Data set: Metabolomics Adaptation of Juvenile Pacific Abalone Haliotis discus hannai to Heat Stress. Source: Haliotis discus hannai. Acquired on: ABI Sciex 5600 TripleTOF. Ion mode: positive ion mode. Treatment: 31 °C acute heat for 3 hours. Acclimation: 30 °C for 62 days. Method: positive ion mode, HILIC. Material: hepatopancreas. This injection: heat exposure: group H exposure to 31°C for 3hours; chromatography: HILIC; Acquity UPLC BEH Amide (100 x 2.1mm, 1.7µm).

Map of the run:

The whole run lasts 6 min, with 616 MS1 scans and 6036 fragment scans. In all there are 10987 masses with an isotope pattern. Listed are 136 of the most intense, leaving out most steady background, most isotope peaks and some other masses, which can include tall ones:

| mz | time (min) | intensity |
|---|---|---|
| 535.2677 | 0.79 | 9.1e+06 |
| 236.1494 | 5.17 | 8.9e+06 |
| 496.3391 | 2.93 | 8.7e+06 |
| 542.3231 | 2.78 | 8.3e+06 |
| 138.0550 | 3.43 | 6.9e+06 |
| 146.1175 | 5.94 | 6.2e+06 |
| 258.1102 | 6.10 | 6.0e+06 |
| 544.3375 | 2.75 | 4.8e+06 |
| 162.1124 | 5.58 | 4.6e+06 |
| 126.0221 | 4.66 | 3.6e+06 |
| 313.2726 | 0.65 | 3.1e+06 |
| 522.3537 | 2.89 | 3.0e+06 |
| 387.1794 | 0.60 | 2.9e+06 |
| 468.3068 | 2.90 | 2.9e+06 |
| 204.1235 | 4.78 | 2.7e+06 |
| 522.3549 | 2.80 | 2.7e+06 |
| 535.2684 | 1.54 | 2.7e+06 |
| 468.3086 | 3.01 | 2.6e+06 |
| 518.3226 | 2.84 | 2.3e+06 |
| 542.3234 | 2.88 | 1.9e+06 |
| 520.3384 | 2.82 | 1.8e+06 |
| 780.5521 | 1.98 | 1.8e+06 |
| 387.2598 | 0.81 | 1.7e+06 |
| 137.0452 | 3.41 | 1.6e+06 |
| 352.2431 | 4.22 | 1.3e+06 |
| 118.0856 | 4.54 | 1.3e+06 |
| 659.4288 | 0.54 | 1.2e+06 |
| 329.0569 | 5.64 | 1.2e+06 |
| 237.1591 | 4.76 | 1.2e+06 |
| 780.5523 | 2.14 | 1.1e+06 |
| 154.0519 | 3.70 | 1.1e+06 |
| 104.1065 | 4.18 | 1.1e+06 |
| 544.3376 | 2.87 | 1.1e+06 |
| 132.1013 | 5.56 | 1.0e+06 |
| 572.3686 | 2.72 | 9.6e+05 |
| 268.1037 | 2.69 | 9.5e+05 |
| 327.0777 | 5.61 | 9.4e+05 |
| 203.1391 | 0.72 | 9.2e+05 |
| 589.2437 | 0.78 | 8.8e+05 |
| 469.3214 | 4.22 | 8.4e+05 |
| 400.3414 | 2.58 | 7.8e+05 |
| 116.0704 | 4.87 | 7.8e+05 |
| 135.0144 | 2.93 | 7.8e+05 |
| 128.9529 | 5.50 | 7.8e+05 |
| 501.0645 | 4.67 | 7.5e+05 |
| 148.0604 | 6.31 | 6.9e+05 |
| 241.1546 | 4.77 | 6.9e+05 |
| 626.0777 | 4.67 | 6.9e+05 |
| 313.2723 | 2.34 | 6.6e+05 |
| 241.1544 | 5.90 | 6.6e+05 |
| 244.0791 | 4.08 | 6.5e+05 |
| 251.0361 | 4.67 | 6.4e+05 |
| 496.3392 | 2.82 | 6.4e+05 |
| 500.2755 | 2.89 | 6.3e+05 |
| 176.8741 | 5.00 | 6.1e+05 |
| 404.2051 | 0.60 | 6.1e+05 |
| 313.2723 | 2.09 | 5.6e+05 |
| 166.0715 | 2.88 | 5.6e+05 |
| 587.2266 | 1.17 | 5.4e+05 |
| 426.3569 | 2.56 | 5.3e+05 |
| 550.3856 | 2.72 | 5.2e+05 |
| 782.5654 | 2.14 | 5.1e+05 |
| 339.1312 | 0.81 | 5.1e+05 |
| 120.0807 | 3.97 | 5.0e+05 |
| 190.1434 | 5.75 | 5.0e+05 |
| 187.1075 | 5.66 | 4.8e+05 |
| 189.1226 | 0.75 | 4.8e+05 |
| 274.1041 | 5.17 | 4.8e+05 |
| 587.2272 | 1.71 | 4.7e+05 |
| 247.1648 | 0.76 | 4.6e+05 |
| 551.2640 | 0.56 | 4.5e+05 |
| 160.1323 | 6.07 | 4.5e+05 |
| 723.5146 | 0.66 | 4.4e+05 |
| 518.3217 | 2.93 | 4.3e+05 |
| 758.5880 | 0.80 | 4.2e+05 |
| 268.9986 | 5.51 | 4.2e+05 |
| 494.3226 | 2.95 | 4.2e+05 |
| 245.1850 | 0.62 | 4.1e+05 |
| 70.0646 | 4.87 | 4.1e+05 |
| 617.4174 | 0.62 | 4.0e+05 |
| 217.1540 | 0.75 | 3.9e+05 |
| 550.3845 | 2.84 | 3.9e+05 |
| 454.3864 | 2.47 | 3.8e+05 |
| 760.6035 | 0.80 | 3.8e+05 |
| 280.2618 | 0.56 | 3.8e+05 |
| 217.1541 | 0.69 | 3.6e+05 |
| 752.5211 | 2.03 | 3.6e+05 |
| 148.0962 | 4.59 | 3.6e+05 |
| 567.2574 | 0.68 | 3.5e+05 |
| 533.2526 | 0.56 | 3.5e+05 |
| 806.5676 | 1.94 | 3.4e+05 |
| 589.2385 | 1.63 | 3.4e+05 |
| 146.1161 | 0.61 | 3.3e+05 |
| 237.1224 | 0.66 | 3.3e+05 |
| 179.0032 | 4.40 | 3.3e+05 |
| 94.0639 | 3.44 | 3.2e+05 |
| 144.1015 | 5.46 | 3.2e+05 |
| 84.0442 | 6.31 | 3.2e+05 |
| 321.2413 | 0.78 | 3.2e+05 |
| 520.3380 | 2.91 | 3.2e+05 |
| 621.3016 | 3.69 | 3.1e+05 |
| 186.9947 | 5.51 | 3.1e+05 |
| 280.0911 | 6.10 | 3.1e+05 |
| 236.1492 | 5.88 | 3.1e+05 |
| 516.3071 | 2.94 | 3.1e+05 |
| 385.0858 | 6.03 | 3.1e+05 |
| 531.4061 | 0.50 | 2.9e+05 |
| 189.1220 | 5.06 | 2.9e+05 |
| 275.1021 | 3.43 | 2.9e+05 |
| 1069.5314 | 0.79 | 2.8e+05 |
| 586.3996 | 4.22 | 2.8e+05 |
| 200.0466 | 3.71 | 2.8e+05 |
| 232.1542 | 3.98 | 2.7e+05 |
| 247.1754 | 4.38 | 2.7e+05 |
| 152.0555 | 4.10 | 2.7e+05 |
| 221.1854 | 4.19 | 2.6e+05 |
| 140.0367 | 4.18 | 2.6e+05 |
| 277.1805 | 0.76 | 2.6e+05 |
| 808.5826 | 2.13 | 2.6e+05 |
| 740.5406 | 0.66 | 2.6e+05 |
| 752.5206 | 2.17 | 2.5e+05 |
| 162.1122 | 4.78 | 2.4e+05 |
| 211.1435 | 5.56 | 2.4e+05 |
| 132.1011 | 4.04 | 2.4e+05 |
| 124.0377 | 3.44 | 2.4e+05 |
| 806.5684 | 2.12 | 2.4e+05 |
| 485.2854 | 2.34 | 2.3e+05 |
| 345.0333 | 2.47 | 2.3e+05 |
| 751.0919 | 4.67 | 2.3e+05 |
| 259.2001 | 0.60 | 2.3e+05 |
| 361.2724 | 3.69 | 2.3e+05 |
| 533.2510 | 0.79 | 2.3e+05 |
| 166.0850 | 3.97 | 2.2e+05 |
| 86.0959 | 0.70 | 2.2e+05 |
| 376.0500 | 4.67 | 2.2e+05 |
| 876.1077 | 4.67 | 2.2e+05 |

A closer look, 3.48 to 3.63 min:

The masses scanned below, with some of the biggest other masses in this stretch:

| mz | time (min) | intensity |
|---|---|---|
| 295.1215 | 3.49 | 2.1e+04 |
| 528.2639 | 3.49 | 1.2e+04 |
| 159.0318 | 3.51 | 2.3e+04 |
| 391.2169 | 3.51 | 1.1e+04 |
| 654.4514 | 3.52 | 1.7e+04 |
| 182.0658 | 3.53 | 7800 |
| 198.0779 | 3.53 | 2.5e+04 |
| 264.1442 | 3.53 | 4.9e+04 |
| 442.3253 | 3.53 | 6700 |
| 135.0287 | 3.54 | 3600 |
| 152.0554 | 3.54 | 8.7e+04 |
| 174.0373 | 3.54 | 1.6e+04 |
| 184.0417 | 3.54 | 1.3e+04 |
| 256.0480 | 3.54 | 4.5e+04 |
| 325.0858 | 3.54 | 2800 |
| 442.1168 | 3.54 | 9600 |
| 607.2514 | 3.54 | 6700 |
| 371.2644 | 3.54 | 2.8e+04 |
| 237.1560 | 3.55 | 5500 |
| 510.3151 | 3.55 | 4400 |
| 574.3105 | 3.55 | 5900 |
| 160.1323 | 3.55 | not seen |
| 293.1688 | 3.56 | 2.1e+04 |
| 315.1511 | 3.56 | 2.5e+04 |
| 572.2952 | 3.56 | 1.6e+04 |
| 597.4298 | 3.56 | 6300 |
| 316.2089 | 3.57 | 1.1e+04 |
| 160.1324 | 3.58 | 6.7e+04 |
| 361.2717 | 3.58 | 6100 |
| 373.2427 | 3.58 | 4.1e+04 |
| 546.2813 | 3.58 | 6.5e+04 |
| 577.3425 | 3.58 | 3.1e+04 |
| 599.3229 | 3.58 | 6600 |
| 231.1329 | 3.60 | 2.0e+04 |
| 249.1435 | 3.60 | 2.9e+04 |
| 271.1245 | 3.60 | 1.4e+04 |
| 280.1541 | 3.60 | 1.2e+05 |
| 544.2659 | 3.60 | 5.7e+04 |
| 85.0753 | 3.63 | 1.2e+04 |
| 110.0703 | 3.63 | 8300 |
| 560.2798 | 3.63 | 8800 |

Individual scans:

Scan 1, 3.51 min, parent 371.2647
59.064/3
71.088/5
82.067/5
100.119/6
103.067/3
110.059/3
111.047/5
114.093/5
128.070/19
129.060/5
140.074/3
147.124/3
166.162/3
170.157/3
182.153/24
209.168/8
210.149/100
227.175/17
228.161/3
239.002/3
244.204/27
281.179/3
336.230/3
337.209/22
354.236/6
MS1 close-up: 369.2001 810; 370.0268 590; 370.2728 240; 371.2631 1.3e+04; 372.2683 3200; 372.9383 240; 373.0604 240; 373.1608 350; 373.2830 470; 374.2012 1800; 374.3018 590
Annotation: Tentatively N'-[6-[(6-amino-6-oxohexanoyl)amino]hexyl]hexanediamide, NC(=O)CCCCC(=O)NCCCCCCNC(=O)CCCCC(N)=O or a related isomer (C18H34N4O4, [M+H]+).
Peak assignments:
244.204 = C12H26N3O2+
209.168 = C12H21N2O+
114.093 = C6H12NO+
82.067 = C5H8N+
Ranked candidates for C18H34N4O4 [M+H]+:
N'-[6-[(6-amino-6-oxohexanoyl)amino]hexyl]hexanediamide, NC(=O)CCCCC(=O)NCCCCCCNC(=O)CCCCC(N)=O 0.43
other 0.57

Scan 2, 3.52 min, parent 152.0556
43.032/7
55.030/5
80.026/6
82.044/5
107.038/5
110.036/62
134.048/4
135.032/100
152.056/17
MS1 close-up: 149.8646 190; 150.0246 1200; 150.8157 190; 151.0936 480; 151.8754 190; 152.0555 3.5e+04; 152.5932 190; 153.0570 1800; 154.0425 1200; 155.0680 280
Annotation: Level 2: guanine | C5H5N5O | [M+H]+ | N=c1nc(O)c2nc[nH]c2[nH]1.
Peak assignments:
152.056 = precursor
135.032 = C5H3N4O+ loss of NH3
110.036 = C4H4N3O+ loss of CH2N2
55.030 = C2H3N2+ loss of C3H3N3O

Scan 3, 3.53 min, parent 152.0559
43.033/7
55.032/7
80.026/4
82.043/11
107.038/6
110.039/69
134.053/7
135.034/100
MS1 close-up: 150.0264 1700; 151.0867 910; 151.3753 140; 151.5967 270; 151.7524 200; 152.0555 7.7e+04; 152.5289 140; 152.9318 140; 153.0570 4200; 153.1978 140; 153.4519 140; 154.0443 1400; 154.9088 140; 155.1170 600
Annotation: The ion is C5H6N5O+. A better scan would help confirm this. Some main peaks are unassigned, so the spectrum may be mixed.

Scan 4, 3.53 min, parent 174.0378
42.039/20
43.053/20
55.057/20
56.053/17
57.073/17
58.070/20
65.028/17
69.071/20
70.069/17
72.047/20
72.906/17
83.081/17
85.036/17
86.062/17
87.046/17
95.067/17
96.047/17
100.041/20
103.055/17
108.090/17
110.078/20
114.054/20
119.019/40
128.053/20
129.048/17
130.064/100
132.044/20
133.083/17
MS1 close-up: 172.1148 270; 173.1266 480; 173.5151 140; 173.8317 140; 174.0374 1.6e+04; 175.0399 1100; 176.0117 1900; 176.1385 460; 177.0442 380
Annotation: Elutes with scan 2, and the two masses fit one molecule, C5H5N5O, as [M+H]+ there and [M+Na]+ here. The ion is then C5H5N5NaO+.

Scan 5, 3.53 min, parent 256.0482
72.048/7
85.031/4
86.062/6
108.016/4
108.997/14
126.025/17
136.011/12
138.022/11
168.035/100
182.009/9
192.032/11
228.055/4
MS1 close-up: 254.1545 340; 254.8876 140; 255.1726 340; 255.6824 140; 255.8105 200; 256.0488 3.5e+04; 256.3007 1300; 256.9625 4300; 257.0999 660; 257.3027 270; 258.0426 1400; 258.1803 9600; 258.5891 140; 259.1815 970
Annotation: Likely calcium adduct ion: CaC9H14NO5+.

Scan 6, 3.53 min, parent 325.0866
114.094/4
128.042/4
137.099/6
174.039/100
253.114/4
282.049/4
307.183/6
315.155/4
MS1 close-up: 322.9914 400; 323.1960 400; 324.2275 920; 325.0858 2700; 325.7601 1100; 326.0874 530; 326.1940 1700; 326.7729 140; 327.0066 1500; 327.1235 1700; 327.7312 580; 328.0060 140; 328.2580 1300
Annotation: Appears at about the same time as scan 2, and the two masses fit one molecule, C5H5N5O, as [M+H]+ there and [2M+Na]+ here. [2M+Na]+ of C5H5N5O, probably guanine, Nc1nc(O)c2[nH]cnc2n1. Another ion of the same compound would help confirm this.
Peak assignments:
174.039 = C5H5N5NaO+

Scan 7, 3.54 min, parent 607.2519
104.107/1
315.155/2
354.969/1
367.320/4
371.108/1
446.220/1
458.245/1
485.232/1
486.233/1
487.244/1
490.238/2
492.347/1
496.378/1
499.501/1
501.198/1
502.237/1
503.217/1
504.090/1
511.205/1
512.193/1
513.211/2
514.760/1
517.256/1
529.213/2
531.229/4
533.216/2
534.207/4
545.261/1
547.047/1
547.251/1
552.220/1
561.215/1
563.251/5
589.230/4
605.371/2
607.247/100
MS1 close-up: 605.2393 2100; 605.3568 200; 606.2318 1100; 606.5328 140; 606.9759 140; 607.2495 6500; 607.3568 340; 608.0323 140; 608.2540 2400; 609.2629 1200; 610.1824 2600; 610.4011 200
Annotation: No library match. No formula scored well. Losses from the precursor: C2H6O to 561.215, C6H6 to 529.213. Fragments with one fitting formula: 104.107 C5H14NO+. Commonly read as 104.107 (choline), though other structures fit.

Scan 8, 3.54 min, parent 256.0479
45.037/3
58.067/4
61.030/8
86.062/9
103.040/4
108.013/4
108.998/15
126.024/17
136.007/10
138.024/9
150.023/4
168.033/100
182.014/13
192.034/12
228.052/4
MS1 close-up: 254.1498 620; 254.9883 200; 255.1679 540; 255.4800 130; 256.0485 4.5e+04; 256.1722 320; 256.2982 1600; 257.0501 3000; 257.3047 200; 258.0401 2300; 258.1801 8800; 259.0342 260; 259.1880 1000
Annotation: Likely calcium adduct ion: CaC9H14NO5+.

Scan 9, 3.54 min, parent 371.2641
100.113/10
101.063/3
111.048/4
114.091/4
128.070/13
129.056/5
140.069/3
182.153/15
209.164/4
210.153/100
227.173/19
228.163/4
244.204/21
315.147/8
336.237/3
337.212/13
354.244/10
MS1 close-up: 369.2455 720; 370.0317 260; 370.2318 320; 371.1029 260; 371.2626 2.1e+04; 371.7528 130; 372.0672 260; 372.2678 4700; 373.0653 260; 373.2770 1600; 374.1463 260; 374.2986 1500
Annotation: The ion is C18H35N4O4+. Some main peaks are unassigned, so the spectrum may be mixed.

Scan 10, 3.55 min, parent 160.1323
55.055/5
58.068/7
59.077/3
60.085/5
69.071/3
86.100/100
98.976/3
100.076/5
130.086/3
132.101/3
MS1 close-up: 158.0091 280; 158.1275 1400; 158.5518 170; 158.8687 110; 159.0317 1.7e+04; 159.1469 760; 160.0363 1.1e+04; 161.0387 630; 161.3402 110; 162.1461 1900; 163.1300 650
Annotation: Best ion formula, uncertain: C8H18NO2+. Some main peaks are unassigned, so the spectrum may be mixed.

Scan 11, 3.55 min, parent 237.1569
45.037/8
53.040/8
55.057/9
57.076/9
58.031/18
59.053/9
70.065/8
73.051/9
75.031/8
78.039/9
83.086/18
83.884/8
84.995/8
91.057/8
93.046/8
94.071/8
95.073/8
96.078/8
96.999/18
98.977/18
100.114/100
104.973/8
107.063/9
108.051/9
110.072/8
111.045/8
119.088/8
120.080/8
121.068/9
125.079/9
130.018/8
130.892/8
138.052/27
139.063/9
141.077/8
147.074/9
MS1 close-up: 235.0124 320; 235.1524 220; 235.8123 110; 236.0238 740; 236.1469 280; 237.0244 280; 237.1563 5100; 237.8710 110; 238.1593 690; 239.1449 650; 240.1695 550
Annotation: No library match. No formula scored well. Fragments with one fitting formula: 83.086 C6H11+, 70.065 C4H8N+, 58.031 C2H4NO+, 53.040 C4H5+.

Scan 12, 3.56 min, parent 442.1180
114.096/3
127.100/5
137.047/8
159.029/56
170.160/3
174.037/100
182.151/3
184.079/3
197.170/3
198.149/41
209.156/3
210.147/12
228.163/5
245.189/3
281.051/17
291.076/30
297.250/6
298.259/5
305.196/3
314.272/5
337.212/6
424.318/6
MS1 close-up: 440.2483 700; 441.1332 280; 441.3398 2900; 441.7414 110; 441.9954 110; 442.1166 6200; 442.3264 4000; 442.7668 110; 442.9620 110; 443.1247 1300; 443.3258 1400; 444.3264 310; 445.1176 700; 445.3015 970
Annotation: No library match. Candidate ion formulas, none certain: C19H24NO9S+ 0.09.

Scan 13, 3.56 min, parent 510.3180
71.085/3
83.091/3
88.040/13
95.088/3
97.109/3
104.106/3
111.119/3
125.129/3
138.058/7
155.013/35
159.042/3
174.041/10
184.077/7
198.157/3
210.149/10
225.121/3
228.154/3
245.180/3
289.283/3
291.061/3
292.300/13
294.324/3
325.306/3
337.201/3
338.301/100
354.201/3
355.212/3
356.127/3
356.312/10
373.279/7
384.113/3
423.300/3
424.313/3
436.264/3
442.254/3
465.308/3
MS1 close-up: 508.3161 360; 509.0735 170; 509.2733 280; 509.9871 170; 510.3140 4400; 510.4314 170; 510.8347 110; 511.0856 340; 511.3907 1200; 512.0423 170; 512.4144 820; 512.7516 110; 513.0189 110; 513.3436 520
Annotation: Tentatively CCCCCCCCC=CCCCCCCCCNC(COP(=O)(O)OCC(O)CO)C(=O)O or a related isomer (C24H48NO8P, [M+H]+).
Peak assignments:
292.300 = C20H38N+
210.149 = C12H20NO2+
184.077 = C12H10NO+
174.041 = C6H8NO5+
88.040 = C3H6NO2+

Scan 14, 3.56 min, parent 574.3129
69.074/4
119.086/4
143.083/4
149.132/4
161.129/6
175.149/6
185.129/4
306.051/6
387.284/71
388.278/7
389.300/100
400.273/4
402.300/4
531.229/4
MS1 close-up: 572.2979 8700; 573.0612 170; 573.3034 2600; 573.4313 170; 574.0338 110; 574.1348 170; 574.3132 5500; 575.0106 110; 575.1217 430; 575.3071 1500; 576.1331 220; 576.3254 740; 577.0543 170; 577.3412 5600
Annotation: Best ion formula, uncertain: C28H49NO9P+.
Peak assignments:
175.149 = C13H19+

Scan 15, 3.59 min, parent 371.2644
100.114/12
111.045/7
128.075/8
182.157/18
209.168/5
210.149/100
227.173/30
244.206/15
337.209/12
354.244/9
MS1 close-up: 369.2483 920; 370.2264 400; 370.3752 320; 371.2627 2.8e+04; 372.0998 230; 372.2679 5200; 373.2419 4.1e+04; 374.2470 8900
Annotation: Tentatively N'-[6-[(6-amino-6-oxohexanoyl)amino]hexyl]hexanediamide, NC(=O)CCCCC(=O)NCCCCCCNC(=O)CCCCC(N)=O or a related isomer (C18H34N4O4, [M+H]+).
Peak assignments:
354.244 = C18H32N3O4+ loss of NH3
244.206 = C17H26N+
209.168 = C12H21N2O+
182.157 = C11H20NO+
111.045 = C6H7O2+
100.114 = C6H14N+
Ranked candidates for C18H34N4O4 [M+H]+:
N'-[6-[(6-amino-6-oxohexanoyl)amino]hexyl]hexanediamide, NC(=O)CCCCC(=O)NCCCCCCNC(=O)CCCCC(N)=O 0.44
other 0.56

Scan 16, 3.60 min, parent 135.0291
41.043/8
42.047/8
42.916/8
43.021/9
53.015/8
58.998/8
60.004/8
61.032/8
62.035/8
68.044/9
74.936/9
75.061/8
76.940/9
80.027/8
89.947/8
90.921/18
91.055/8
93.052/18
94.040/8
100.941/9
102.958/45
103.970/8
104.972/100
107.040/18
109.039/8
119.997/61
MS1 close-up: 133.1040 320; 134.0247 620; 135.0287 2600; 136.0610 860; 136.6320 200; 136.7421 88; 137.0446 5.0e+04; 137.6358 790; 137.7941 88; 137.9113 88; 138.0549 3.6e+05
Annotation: Comes out with scan 2, and together they fit one molecule, C5H5N5O, as [M+H]+ there and [M+H-NH3]+ here. Going by this scan only: Reads as inorganic or metal-containing ion.

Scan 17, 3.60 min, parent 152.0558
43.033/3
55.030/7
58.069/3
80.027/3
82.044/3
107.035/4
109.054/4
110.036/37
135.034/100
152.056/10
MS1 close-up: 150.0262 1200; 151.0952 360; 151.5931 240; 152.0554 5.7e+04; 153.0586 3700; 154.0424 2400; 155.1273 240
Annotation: Neutral formula C5H5N5O ([M+H]+); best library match guanine, SMILES N=c1nc(O)c2nc[nH]c2[nH]1.
Peak assignments:
152.056 = precursor
110.036 = C4H4N3O+ loss of CH2N2
107.035 = C4H3N4+ loss of CH3NO
55.030 = C2H3N2+ loss of C3H3N3O

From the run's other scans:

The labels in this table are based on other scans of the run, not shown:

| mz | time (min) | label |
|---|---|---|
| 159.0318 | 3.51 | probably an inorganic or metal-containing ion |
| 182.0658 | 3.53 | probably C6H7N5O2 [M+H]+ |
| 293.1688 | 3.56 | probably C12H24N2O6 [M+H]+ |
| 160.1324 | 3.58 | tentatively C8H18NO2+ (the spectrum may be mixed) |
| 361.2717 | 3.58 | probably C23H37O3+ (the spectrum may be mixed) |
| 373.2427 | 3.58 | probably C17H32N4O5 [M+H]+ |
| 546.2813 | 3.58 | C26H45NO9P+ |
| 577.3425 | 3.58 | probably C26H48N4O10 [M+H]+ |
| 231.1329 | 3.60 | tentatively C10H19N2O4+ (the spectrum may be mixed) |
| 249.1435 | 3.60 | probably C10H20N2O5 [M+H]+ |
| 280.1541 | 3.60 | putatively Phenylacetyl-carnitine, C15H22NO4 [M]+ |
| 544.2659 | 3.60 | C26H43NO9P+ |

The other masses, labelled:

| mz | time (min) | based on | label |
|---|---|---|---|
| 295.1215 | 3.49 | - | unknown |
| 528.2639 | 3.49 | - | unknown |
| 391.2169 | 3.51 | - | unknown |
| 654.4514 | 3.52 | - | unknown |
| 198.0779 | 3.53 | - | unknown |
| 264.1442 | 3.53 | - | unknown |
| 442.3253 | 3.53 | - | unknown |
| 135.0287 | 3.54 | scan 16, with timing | probably [M+H-NH3]+ of the molecule that gives 152.0554 (putatively guanine) |
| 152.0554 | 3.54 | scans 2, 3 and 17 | putatively guanine, C5H5N5O [M+H]+ |
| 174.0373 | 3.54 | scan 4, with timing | probably [M+Na]+ of the molecule that gives 152.0554 (putatively guanine) |
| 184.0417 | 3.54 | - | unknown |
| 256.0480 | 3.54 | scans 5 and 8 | probably a calcium adduct ion |
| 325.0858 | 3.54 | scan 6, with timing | probably [2M+Na]+ of the molecule that gives 152.0554 (putatively guanine) |
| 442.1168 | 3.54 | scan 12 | unknown |
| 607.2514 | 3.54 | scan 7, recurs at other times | unknown (perhaps background, or a peak's tail) |
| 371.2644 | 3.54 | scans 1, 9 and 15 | tentatively N'-[6-[(6-amino-6-oxohexanoyl)amino]hexyl]hexanediamide or an isomer, C18H34N4O4 [M+H]+, usually a lab contaminant |
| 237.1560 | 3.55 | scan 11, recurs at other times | unknown (perhaps background, or a peak's tail) |
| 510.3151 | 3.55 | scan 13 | tentatively CCCCCCCCC=CCCCCCCCCNC(COP(=O)(O)OCC(O)CO)C(=O)O or an isomer, C24H48NO8P [M+H]+ |
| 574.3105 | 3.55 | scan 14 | tentatively C28H49NO9P+ |
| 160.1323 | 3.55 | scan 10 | tentatively C8H18NO2+ (the spectrum may be mixed) (not in the survey scan, so doubtful) |
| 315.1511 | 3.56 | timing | probably [M+Na]+ of the molecule that gives 293.1688 (C12H24N2O6) |
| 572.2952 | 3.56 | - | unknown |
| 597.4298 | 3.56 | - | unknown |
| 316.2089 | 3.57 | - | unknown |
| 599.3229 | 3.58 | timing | probably [M+Na]+ of the molecule that gives 577.3425 (C26H48N4O10) |
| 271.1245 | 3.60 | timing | probably [M+Na]+ of the molecule that gives 249.1435 (C10H20N2O5) |
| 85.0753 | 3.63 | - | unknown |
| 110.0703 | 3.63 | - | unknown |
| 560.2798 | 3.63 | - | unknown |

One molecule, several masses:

- At 3.54 min, 4 masses probably come from one molecule, putatively guanine (C5H5N5O): 152.0554 [M+H]+, 174.0373 [M+Na]+, 325.0858 [2M+Na]+ and 135.0287 [M+H-NH3]+.
- At 3.56 min, 2 masses probably come from one molecule, C12H24N2O6: 293.1688 [M+H]+ and 315.1511 [M+Na]+.
- At 3.58 min, 2 masses probably come from one molecule, C26H48N4O10: 577.3425 [M+H]+ and 599.3229 [M+Na]+.
- At 3.60 min, 2 masses probably come from one molecule, C10H20N2O5: 249.1435 [M+H]+ and 271.1245 [M+Na]+.